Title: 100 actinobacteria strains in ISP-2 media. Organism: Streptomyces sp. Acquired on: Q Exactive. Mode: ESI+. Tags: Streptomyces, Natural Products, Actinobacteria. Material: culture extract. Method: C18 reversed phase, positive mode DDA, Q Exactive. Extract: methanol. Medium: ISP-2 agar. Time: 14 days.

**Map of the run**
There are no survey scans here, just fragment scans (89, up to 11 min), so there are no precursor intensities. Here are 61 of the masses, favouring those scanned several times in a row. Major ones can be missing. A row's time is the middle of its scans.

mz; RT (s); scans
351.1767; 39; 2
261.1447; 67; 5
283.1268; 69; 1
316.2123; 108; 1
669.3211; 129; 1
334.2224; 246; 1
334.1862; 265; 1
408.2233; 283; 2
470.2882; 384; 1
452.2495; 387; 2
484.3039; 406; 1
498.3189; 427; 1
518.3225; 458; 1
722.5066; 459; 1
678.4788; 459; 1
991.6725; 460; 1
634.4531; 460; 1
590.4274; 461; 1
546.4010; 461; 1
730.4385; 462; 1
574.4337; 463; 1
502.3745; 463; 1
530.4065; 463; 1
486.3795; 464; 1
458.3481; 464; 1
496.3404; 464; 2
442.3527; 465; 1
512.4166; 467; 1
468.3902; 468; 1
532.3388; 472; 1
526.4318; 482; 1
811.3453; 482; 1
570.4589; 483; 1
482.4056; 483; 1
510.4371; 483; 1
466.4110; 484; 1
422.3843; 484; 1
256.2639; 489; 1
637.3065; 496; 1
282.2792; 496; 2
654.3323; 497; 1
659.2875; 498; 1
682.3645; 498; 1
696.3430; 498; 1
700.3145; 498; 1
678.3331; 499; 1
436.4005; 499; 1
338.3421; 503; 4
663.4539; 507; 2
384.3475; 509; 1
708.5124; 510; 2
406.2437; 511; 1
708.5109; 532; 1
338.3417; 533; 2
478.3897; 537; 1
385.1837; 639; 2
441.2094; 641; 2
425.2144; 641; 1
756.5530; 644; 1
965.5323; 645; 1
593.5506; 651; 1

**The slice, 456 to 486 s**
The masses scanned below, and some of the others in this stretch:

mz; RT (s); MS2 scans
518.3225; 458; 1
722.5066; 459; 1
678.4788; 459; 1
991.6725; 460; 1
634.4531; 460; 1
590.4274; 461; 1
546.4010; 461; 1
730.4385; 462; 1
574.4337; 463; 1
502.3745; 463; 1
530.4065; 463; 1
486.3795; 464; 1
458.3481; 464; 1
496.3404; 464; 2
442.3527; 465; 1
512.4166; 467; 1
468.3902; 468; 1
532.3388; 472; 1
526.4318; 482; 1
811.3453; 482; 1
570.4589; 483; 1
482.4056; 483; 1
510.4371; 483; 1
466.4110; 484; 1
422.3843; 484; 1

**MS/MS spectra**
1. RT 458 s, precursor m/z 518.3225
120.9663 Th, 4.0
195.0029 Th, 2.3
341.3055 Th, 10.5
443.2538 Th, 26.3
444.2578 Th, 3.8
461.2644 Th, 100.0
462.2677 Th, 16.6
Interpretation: C24H50NNaO7P+; most likely C24H50NO7P as [M+Na]+. No structure assigned. Confidence 0.83.
Annotated peaks: 341.3055 C21H41O3+; 443.2538 C21H41NaO6P+ (loss of C3H9NO); 461.2644 C21H43NaO7P+ (loss of C3H7N)

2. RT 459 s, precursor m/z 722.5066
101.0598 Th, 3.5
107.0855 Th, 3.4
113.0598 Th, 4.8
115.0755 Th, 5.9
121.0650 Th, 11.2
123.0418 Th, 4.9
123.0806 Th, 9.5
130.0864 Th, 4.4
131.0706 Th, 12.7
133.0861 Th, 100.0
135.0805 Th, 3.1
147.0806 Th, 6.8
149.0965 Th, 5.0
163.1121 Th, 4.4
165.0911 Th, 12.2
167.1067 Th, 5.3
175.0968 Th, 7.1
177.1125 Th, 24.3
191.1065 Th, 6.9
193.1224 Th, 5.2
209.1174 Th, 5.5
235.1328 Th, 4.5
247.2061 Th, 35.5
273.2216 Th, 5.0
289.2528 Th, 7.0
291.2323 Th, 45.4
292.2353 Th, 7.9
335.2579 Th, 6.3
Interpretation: [M+NH4]+ of C37H68O12; a weak lead is CCCCCCCCCc1ccc(OCCOCCOCCOCCOCCOCCOCCOCCOCCOCCOCCO)cc1 or something close to it. Confidence 0.53.
Ranked candidates for C37H68O12 [M+NH4]+: CCCCCCCCCc1ccc(OCCOCCOCCOCCOCCOCCOCCOCCOCCOCCOCCO)cc1: 0.39; CCCCCCC(C)(C)c1ccc(OCCOCCOCCOCCOCCOCCOCCOCCOCCOCCOCCO)cc1: 0.05; CCC(C)CCC(CC)c1ccc(OCCOCCOCCOCCOCCOCCOCCOCCOCCOCCOCCO)cc1: 0.05; CCCCCC(C)(CC)c1ccc(OCCOCCOCCOCCOCCOCCOCCOCCOCCOCCOCCO)cc1: 0.04; none of these: 0.47
Annotated peaks: 113.0598 C6H9O2+; 115.0755 C6H11O2+; 121.0650 C8H9O+; 131.0706 C6H11O3+; 133.0861 C6H13O3+; 147.0806 C10H11O+; 149.0965 C10H13O+; 163.1121 C11H15O+; 165.0911 C10H13O2+; 167.1067 C10H15O2+; 175.0968 C8H15O4+; 177.1125 C8H17O4+; 191.1065 C12H15O2+; 193.1224 C12H17O2+; 209.1174 C12H17O3+; 235.1328 C14H19O3+; 247.2061 C17H27O+; 273.2216 C19H29O+; 289.2528 C20H33O+; 291.2323 C19H31O2+; 335.2579 C21H35O3+

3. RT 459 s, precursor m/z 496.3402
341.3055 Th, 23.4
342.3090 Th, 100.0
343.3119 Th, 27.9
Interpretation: Tentative composition C24H51NO7P+.

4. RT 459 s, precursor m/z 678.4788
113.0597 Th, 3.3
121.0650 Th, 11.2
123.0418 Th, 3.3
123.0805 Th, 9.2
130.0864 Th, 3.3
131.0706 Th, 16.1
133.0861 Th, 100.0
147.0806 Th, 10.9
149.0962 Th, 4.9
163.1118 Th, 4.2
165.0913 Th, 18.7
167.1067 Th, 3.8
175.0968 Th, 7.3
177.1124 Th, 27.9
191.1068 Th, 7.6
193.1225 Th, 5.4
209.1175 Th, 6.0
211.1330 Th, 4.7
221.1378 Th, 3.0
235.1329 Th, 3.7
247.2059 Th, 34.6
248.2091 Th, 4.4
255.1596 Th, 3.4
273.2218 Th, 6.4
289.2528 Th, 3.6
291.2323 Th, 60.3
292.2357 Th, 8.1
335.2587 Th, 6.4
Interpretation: [M+NH4]+ of C35H64O11; a weak lead is CCCCCCCCCc1ccc(OCCOCCOCCOCCOCCOCCOCCOCCOCCOCCO)cc1 or something close to it. Confidence 0.52.
Ranked candidates for C35H64O11 [M+NH4]+: CCCCCCCCCc1ccc(OCCOCCOCCOCCOCCOCCOCCOCCOCCOCCO)cc1: 0.34; CC(C)CC(C)CC(C)c1ccc(OCCOCCOCCOCCOCCOCCOCCOCCOCCOCCO)cc1: 0.06; CCC(C)CCC(CC)c1ccc(OCCOCCOCCOCCOCCOCCOCCOCCOCCOCCO)cc1: 0.06; CCCCCCC(C)(C)c1ccc(OCCOCCOCCOCCOCCOCCOCCOCCOCCOCCO)cc1: 0.04; CC(C)CCCCCCc1ccc(OCCOCCOCCOCCOCCOCCOCCOCCOCCOCCO)cc1: 0.03; none of these: 0.47
Annotated peaks: 121.0650 C8H9O+; 131.0706 C6H11O3+; 133.0861 C6H13O3+; 147.0806 C10H11O+; 149.0962 C10H13O+; 163.1118 C11H15O+; 165.0913 C10H13O2+; 175.0968 C8H15O4+; 177.1124 C8H17O4+; 191.1068 C12H15O2+; 193.1225 C12H17O2+; 209.1175 C12H17O3+; 211.1330 C12H19O3+; 247.2059 C17H27O+; 273.2218 C19H29O+; 291.2323 C19H31O2+; 335.2587 C21H35O3+

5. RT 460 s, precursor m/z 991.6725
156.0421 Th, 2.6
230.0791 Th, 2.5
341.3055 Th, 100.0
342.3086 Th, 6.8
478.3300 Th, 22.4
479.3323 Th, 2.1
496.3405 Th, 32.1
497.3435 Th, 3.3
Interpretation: Comes out with scan 1, and the two masses fit one molecule, C24H50NO7P, as [M+Na]+ there and [2M+H]+ here. Likely the lipid PE O-19:0 (C24H50NO7P, [2M+H]+). Another ion of the same compound would help confirm this. Confidence 0.71.
Annotated peaks: 341.3055 C21H41O3+

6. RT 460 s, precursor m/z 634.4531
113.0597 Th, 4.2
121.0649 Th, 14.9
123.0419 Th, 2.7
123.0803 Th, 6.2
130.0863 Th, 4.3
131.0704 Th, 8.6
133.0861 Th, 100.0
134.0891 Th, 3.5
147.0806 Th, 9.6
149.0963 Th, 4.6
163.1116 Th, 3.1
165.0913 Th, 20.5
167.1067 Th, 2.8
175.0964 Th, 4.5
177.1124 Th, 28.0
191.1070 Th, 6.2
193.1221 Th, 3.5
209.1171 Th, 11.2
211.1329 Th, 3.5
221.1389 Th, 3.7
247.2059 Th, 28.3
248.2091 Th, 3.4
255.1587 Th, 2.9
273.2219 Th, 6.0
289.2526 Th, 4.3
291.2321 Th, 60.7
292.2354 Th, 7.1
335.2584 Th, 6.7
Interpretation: Tentatively Nonoxynol-9, CCCCCCCCCc1ccc(OCCOCCOCCOCCOCCOCCOCCOCCOCCO)cc1 (C33H60O10, [M+NH4]+). Confidence 0.65.
Ranked candidates for C33H60O10 [M+NH4]+: Nonoxynol-9, CCCCCCCCCc1ccc(OCCOCCOCCOCCOCCOCCOCCOCCOCCO)cc1: 0.65; CCC(C)CC(C)(CC)c1ccc(OCCOCCOCCOCCOCCOCCOCCOCCOCCO)cc1: 0.06; CCC(C)CCC(CC)c1ccc(OCCOCCOCCOCCOCCOCCOCCOCCOCCO)cc1: 0.05; CCCCCCC(C)(C)c1ccc(OCCOCCOCCOCCOCCOCCOCCOCCOCCO)cc1: 0.04; none of these: 0.20
Annotated peaks: 113.0597 C6H9O2+; 121.0649 C8H9O+; 131.0704 C6H11O3+; 133.0861 C6H13O3+; 147.0806 C10H11O+; 149.0963 C10H13O+; 165.0913 C10H13O2+; 175.0964 C8H15O4+; 177.1124 C8H17O4+; 191.1070 C12H15O2+; 209.1171 C12H17O3+; 247.2059 C17H27O+; 273.2219 C19H29O+; 289.2526 C20H33O+; 291.2321 C19H31O2+; 335.2584 C21H35O3+

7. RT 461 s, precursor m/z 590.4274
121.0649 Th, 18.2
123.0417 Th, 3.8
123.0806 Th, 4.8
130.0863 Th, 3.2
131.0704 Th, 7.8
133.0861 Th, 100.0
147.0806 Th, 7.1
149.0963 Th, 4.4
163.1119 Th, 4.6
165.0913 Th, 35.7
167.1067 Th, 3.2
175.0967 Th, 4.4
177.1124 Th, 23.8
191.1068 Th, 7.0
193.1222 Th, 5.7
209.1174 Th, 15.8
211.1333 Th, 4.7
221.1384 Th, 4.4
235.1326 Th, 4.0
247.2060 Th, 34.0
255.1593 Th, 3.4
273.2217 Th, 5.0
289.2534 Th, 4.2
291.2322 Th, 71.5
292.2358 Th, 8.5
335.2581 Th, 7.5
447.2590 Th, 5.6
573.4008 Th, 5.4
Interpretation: [M+NH4]+ of C31H56O9; a weak lead is CCCCCCCCCc1ccc(OCCOCCOCCOCCOCCOCCOCCOCCO)cc1 or something close to it. Confidence 0.52.
Ranked candidates for C31H56O9 [M+NH4]+: CCCCCCCCCc1ccc(OCCOCCOCCOCCOCCOCCOCCOCCO)cc1: 0.32; CCCCCCC(C)(C)c1ccc(OCCOCCOCCOCCOCCOCCOCCOCCO)cc1: 0.06; CCC(C)CCC(CC)c1ccc(OCCOCCOCCOCCOCCOCCOCCOCCO)cc1: 0.04; CCCCC(CCCC)c1ccc(OCCOCCOCCOCCOCCOCCOCCOCCO)cc1: 0.04; CCCCCC(C)(CC)c1ccc(OCCOCCOCCOCCOCCOCCOCCOCCO)cc1: 0.03; none of these: 0.51
Annotated peaks: 121.0649 C8H9O+; 131.0704 C6H11O3+; 147.0806 C10H11O+; 149.0963 C10H13O+; 163.1119 C11H15O+; 165.0913 C10H13O2+; 175.0967 C8H15O4+; 191.1068 C12H15O2+; 193.1222 C12H17O2+; 209.1174 C12H17O3+; 211.1333 C12H19O3+; 235.1326 C14H19O3+; 247.2060 C17H27O+; 273.2217 C19H29O+; 289.2534 C20H33O+; 291.2322 C19H31O2+; 447.2590 C22H39O9+; 573.4008 C31H57O9+ (loss of NH3)

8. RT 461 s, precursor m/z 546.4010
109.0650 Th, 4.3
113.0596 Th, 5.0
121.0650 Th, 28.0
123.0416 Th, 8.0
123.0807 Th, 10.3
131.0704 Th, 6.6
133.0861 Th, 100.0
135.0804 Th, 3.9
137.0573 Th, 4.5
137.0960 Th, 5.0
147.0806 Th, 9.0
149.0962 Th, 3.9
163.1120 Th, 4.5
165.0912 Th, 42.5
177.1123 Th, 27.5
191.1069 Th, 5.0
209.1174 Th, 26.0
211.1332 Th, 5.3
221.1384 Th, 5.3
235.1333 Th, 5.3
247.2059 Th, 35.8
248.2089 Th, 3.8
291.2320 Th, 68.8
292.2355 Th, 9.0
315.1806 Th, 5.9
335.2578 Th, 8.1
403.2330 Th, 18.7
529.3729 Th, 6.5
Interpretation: [M+NH4]+ of C29H52O8; a weak lead is CCCCCCCCCc1ccc(OCCOCCOCCOCCOCCOCCOCCO)cc1 or something close to it. Confidence 0.51.
Ranked candidates for C29H52O8 [M+NH4]+: CCCCCCCCCc1ccc(OCCOCCOCCOCCOCCOCCOCCO)cc1: 0.21; CCCCCCC(C)(C)c1ccc(OCCOCCOCCOCCOCCOCCOCCO)cc1: 0.17; none of these: 0.62
Annotated peaks: 109.0650 C7H9O+; 113.0596 C6H9O2+; 121.0650 C8H9O+; 131.0704 C6H11O3+; 137.0960 C9H13O+; 147.0806 C10H11O+; 163.1120 C11H15O+; 165.0912 C10H13O2+; 191.1069 C12H15O2+; 209.1174 C12H17O3+; 211.1332 C12H19O3+; 235.1333 C14H19O3+; 247.2059 C17H27O+; 291.2320 C19H31O2+; 315.1806 C16H27O6+; 403.2330 C20H35O8+; 529.3729 C29H53O8+ (loss of NH3)

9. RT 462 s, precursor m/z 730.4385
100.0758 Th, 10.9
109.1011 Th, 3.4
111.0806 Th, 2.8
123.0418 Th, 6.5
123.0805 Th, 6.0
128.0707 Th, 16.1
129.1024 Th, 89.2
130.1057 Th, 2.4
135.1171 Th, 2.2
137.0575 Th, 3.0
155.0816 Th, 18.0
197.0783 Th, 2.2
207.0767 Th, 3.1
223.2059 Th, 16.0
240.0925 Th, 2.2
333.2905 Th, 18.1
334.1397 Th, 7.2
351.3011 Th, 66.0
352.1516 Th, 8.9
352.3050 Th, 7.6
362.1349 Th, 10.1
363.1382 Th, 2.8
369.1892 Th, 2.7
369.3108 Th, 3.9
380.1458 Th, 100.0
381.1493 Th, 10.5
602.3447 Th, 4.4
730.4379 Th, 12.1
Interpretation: C38H60N5O9+; most likely C38H59N5O9 as [M+H]+. No structure assigned. Confidence 0.81.
Annotated peaks: 100.0758 C5H10NO+; 128.0707 C6H10NO2+; 129.1024 C6H13N2O+; 155.0816 C7H11N2O2+; 223.2059 C15H27O+; 333.2905 C21H37N2O+; 334.1397 C16H20N3O5+; 351.3011 C21H39N2O2+; 362.1349 C17H20N3O6+; 380.1458 C17H22N3O7+; 730.4379 C38H60N5O9+ (precursor)

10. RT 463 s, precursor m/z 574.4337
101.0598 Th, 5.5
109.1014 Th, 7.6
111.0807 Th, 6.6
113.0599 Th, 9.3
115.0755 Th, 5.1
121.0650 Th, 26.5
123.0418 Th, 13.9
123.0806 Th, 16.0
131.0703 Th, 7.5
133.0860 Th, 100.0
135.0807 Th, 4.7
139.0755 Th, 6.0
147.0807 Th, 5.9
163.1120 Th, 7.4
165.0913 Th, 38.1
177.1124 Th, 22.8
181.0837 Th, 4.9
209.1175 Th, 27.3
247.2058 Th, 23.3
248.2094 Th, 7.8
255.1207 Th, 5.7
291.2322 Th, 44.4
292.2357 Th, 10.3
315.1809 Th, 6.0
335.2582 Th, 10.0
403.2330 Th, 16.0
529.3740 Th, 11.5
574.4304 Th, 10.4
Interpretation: Tentative composition C31H60NO8+. This spectrum alone may not be enough to confirm it. Confidence 0.59.
Annotated peaks: 101.0598 C5H9O2+; 109.1014 C8H13+; 111.0807 C7H11O+; 113.0599 C6H9O2+; 115.0755 C6H11O2+; 121.0650 C8H9O+; 131.0703 C6H11O3+; 135.0807 C9H11O+; 139.0755 C8H11O2+; 147.0807 C10H11O+; 163.1120 C11H15O+; 165.0913 C10H13O2+; 209.1175 C12H17O3+; 247.2058 C17H27O+; 291.2322 C19H31O2+; 315.1809 C16H27O6+; 403.2330 C20H35O8+; 529.3740 C29H53O8+ (loss of C2H7N); 574.4304 C31H60NO8+ (precursor)

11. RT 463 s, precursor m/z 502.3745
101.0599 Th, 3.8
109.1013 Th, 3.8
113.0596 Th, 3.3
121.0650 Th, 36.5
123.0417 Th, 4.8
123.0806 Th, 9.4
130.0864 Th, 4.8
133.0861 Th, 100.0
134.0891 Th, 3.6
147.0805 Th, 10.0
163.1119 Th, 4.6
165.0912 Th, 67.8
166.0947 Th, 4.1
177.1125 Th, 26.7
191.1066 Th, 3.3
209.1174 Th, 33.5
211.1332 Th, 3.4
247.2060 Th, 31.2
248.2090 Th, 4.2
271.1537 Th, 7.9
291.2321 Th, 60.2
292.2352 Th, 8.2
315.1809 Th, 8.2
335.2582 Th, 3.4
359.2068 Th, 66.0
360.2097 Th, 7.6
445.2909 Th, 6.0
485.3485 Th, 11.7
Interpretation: [M+NH4]+ of C27H48O7; a weak lead is CCCCCCCCCc1ccc(OCCOCCOCCOCCOCCOCCO)cc1 or something close to it. Confidence 0.51.
Ranked candidates for C27H48O7 [M+NH4]+: CCCCCCCCCc1ccc(OCCOCCOCCOCCOCCOCCO)cc1: 0.37; CCCCCCC(C)(C)c1ccc(OCCOCCOCCOCCOCCOCCO)cc1: 0.29; CCC(C)CCC(CC)c1ccc(OCCOCCOCCOCCOCCOCCO)cc1: 0.04; none of these: 0.30
Annotated peaks: 121.0650 C8H9O+; 147.0805 C10H11O+; 163.1119 C11H15O+; 165.0912 C10H13O2+; 209.1174 C12H17O3+; 247.2060 C17H27O+; 271.1537 C14H23O5+; 315.1809 C16H27O6+; 359.2068 C18H31O7+; 485.3485 C27H49O7+ (loss of NH3)

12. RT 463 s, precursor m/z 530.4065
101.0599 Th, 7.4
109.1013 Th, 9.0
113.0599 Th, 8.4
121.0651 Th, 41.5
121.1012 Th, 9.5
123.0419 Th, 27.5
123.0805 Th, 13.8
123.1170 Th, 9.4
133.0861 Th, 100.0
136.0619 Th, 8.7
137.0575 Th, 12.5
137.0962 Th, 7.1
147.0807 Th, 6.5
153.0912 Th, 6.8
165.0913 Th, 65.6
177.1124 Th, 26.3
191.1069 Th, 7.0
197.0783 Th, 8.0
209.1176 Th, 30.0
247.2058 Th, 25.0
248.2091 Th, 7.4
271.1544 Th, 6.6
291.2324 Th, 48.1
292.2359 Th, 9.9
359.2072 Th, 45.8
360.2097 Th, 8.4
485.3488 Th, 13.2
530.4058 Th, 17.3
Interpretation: Precursor loses C2H7N to 485.3488. Low-mass fragments fit 137.0962 C9H13O+, 133.0861 C6H13O3+, 123.1170 C9H15+, 121.1012 C9H13+, 121.0651 C8H9O+, 113.0599 C6H9O2+, 109.1013 C8H13+, 101.0599 C5H9O2+.

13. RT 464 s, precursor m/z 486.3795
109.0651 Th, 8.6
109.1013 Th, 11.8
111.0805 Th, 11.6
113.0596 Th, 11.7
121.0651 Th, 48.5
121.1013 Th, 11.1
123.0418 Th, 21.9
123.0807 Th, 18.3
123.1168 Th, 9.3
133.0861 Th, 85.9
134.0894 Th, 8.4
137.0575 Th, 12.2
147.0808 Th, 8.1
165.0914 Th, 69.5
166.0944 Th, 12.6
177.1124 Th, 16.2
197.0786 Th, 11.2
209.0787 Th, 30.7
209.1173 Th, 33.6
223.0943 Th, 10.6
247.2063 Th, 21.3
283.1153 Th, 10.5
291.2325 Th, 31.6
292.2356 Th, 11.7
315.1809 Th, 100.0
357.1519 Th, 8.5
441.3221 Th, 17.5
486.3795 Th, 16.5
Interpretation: Tentative composition C27H52NO6+. Confidence 0.51.
Annotated peaks: 109.0651 C7H9O+; 109.1013 C8H13+; 111.0805 C7H11O+; 113.0596 C6H9O2+; 121.0651 C8H9O+; 121.1013 C9H13+; 123.1168 C9H15+; 147.0808 C10H11O+; 165.0914 C10H13O2+; 209.1173 C12H17O3+; 247.2063 C17H27O+; 315.1809 C16H27O6+; 441.3221 C25H45O6+ (loss of C2H7N); 486.3795 C27H52NO6+ (precursor)

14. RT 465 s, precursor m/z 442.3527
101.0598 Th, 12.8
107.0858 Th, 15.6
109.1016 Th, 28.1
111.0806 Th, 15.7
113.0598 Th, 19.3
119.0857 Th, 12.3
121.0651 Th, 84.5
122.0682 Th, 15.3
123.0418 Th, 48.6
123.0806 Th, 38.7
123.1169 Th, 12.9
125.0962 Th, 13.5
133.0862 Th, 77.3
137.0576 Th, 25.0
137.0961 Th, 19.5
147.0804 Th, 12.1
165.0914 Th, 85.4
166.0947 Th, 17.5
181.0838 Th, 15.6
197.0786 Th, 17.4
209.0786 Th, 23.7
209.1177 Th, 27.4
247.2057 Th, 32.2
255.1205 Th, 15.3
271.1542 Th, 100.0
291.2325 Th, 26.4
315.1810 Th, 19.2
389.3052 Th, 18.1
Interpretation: C25H48NO5+; most likely C25H44O5 as [M+NH4]+. No structure assigned. Confidence 0.76.
Annotated peaks: 101.0598 C5H9O2+; 107.0858 C8H11+; 109.1016 C8H13+; 111.0806 C7H11O+; 113.0598 C6H9O2+; 119.0857 C9H11+; 121.0651 C8H9O+; 123.1169 C9H15+; 125.0962 C8H13O+; 137.0961 C9H13O+; 147.0804 C10H11O+; 165.0914 C10H13O2+; 209.1177 C12H17O3+; 271.1542 C14H23O5+; 389.3052 C25H41O3+ (loss of 2 H2O + NH3)

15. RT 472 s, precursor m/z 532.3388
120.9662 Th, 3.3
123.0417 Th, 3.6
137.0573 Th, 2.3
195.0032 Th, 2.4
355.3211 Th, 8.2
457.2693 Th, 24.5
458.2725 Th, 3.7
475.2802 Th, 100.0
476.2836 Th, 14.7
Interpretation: Tentative composition C25H52NNaO7P+. Another ion of the same compound would help confirm this. Confidence 0.64.
Annotated peaks: 355.3211 C22H43O3+; 457.2693 C22H43NaO6P+ (loss of C3H9NO); 475.2802 C22H45NaO7P+ (loss of C3H7N)

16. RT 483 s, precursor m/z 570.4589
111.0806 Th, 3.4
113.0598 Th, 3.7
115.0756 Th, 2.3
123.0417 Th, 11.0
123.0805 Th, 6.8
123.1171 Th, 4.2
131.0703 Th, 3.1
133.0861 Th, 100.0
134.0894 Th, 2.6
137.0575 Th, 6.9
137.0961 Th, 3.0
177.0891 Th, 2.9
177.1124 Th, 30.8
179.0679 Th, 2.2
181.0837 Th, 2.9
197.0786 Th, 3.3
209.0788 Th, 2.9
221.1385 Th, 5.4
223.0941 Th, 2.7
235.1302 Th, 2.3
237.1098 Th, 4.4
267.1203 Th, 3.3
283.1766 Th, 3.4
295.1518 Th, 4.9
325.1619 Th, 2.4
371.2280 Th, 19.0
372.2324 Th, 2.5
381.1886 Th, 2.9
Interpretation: C29H64NO9+; most likely C29H60O9 as [M+NH4]+. No structure assigned. Confidence 0.87.
Ranked candidates for C29H60O9 [M+NH4]+: CCCCCCCCCCCC(C)OCCOCCOCCOCCOCCOCCOCCOCCO: 0.27; CCCCCCCCCCCCCOCCOCCOCCOCCOCCOCCOCCOCCO: 0.18; none of these: 0.55
Annotated peaks: 123.1171 C9H15+; 133.0861 C6H13O3+; 177.1124 C8H17O4+; 221.1385 C10H21O5+; 371.2280 C16H35O9+

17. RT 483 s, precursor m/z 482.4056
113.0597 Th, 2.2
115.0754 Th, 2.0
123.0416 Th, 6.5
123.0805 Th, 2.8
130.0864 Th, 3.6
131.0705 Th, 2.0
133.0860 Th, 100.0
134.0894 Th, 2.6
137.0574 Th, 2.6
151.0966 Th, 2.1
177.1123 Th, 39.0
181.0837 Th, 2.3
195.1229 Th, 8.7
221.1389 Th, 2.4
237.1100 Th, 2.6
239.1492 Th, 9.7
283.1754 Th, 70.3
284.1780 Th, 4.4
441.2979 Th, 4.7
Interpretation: C25H56NO7+; most likely C25H52O7 as [M+NH4]+. No structure assigned. Confidence 0.90.
Ranked candidates for C25H52O7 [M+NH4]+: CCCCCCCCCCCCCOCCOCCOCCOCCOCCOCCO: 0.24; CCCCCCCCCCCC(C)OCCOCCOCCOCCOCCOCCO (in silico): 0.08; none of these: 0.68
Annotated peaks: 195.1229 C8H19O5+; 239.1492 C10H23O6+; 283.1754 C12H27O7+

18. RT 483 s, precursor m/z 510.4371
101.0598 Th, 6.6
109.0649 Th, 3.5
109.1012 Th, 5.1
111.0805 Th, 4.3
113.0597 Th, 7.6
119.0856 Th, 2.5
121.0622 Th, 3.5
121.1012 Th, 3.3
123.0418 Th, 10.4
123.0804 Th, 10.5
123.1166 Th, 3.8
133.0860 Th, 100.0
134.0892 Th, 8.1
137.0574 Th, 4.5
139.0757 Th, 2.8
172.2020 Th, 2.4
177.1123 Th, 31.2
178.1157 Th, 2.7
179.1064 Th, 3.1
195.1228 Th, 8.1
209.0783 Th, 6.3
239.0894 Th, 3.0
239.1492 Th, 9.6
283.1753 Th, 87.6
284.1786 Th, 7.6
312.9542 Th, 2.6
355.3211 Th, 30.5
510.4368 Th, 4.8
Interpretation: C27H60NO7+; most likely C27H56O7 as [M+NH4]+. No structure assigned. Confidence 0.89.
Ranked candidates for C27H56O7 [M+NH4]+: CCCCCCCCCCCCCCCOCCOCCOCCOCCOCCOCCO: 0.33; CCCCCCCCCCCCCC(C)OCCOCCOCCOCCOCCOCCO (in silico): 0.06; none of these: 0.61
Annotated peaks: 101.0598 C5H9O2+; 109.1012 C8H13+; 111.0805 C7H11O+; 113.0597 C6H9O2+; 195.1228 C8H19O5+; 239.1492 C10H23O6+; 283.1753 C12H27O7+; 510.4368 C27H60NO7+ (precursor)

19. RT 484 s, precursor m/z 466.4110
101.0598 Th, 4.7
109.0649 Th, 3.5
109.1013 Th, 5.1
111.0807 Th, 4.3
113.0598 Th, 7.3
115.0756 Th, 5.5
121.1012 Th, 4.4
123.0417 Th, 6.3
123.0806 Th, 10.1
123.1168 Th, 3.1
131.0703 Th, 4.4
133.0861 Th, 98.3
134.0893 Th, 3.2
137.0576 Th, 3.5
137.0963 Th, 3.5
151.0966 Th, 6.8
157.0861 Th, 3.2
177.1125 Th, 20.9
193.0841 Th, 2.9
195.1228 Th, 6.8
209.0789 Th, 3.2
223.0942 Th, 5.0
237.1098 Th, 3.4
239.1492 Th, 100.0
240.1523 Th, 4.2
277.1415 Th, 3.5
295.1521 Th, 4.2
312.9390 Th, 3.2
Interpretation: Tentative composition C25H56NO6+. Confidence 0.57.
Ranked candidates for C25H52O6 [M+NH4]+: CCCCCCCCCCCCCCCOCCOCCOCCOCCOCCO: 0.22; CCCCCCCCCCCCCC(C)OCCOCCOCCOCCOCCO (in silico): 0.03; none of these: 0.75
Annotated peaks: 101.0598 C5H9O2+; 109.1013 C8H13+; 111.0807 C7H11O+; 113.0598 C6H9O2+; 115.0756 C6H11O2+; 121.1012 C9H13+; 131.0703 C6H11O3+; 151.0966 C6H15O4+; 195.1228 C8H19O5+; 239.1492 C10H23O6+

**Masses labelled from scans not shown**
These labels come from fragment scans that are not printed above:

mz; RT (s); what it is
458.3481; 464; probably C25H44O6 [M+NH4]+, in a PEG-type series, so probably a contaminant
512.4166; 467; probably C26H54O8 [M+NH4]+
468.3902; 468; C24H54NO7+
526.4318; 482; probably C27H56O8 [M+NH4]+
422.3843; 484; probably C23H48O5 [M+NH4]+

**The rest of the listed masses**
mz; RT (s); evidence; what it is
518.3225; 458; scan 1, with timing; probably [M+Na]+ of the molecule that gives 991.6725 (likely PE O-19:0)
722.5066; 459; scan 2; tentatively CCCCCCCCCc1ccc(OCCOCCOCCOCCOCCOCCOCCOCCOCCOCCOCCO)cc1 or an isomer, C37H68O12 [M+NH4]+, usually a lab contaminant
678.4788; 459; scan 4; tentatively CCCCCCCCCc1ccc(OCCOCCOCCOCCOCCOCCOCCOCCOCCOCCO)cc1 or an isomer, C35H64O11 [M+NH4]+, usually a lab contaminant
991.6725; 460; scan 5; likely PE O-19:0, C24H50NO7P [2M+H]+
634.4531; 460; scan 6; tentatively Nonoxynol-9, C33H60O10 [M+NH4]+, usually a lab contaminant
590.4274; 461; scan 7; tentatively CCCCCCCCCc1ccc(OCCOCCOCCOCCOCCOCCOCCOCCO)cc1 or an isomer, C31H56O9 [M+NH4]+, usually a lab contaminant
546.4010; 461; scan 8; tentatively CCCCCCCCCc1ccc(OCCOCCOCCOCCOCCOCCOCCO)cc1 or an isomer, C29H52O8 [M+NH4]+, usually a lab contaminant
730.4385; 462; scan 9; probably C38H59N5O9 [M+H]+
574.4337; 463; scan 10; tentatively C31H60NO8+
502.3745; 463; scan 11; tentatively CCCCCCCCCc1ccc(OCCOCCOCCOCCOCCOCCO)cc1 or an isomer, C27H48O7 [M+NH4]+, usually a lab contaminant
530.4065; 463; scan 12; unlabelled
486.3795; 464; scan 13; tentatively C27H52NO6+
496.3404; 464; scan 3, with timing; probably [M+H]+ of the molecule that gives 991.6725 (likely PE O-19:0)
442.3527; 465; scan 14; probably C25H44O5 [M+NH4]+
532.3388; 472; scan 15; tentatively C25H52NNaO7P+
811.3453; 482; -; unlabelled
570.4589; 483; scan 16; probably C29H60O9 [M+NH4]+
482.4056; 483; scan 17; probably C25H52O7 [M+NH4]+
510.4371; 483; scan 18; probably C27H56O7 [M+NH4]+
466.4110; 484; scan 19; tentatively C25H56NO6+

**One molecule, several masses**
- At 460 s, 3 masses probably come from one molecule, likely PE O-19:0 (C24H50NO7P): 991.6725 [2M+H]+, 496.3404 [M+H]+ and 518.3225 [M+Na]+.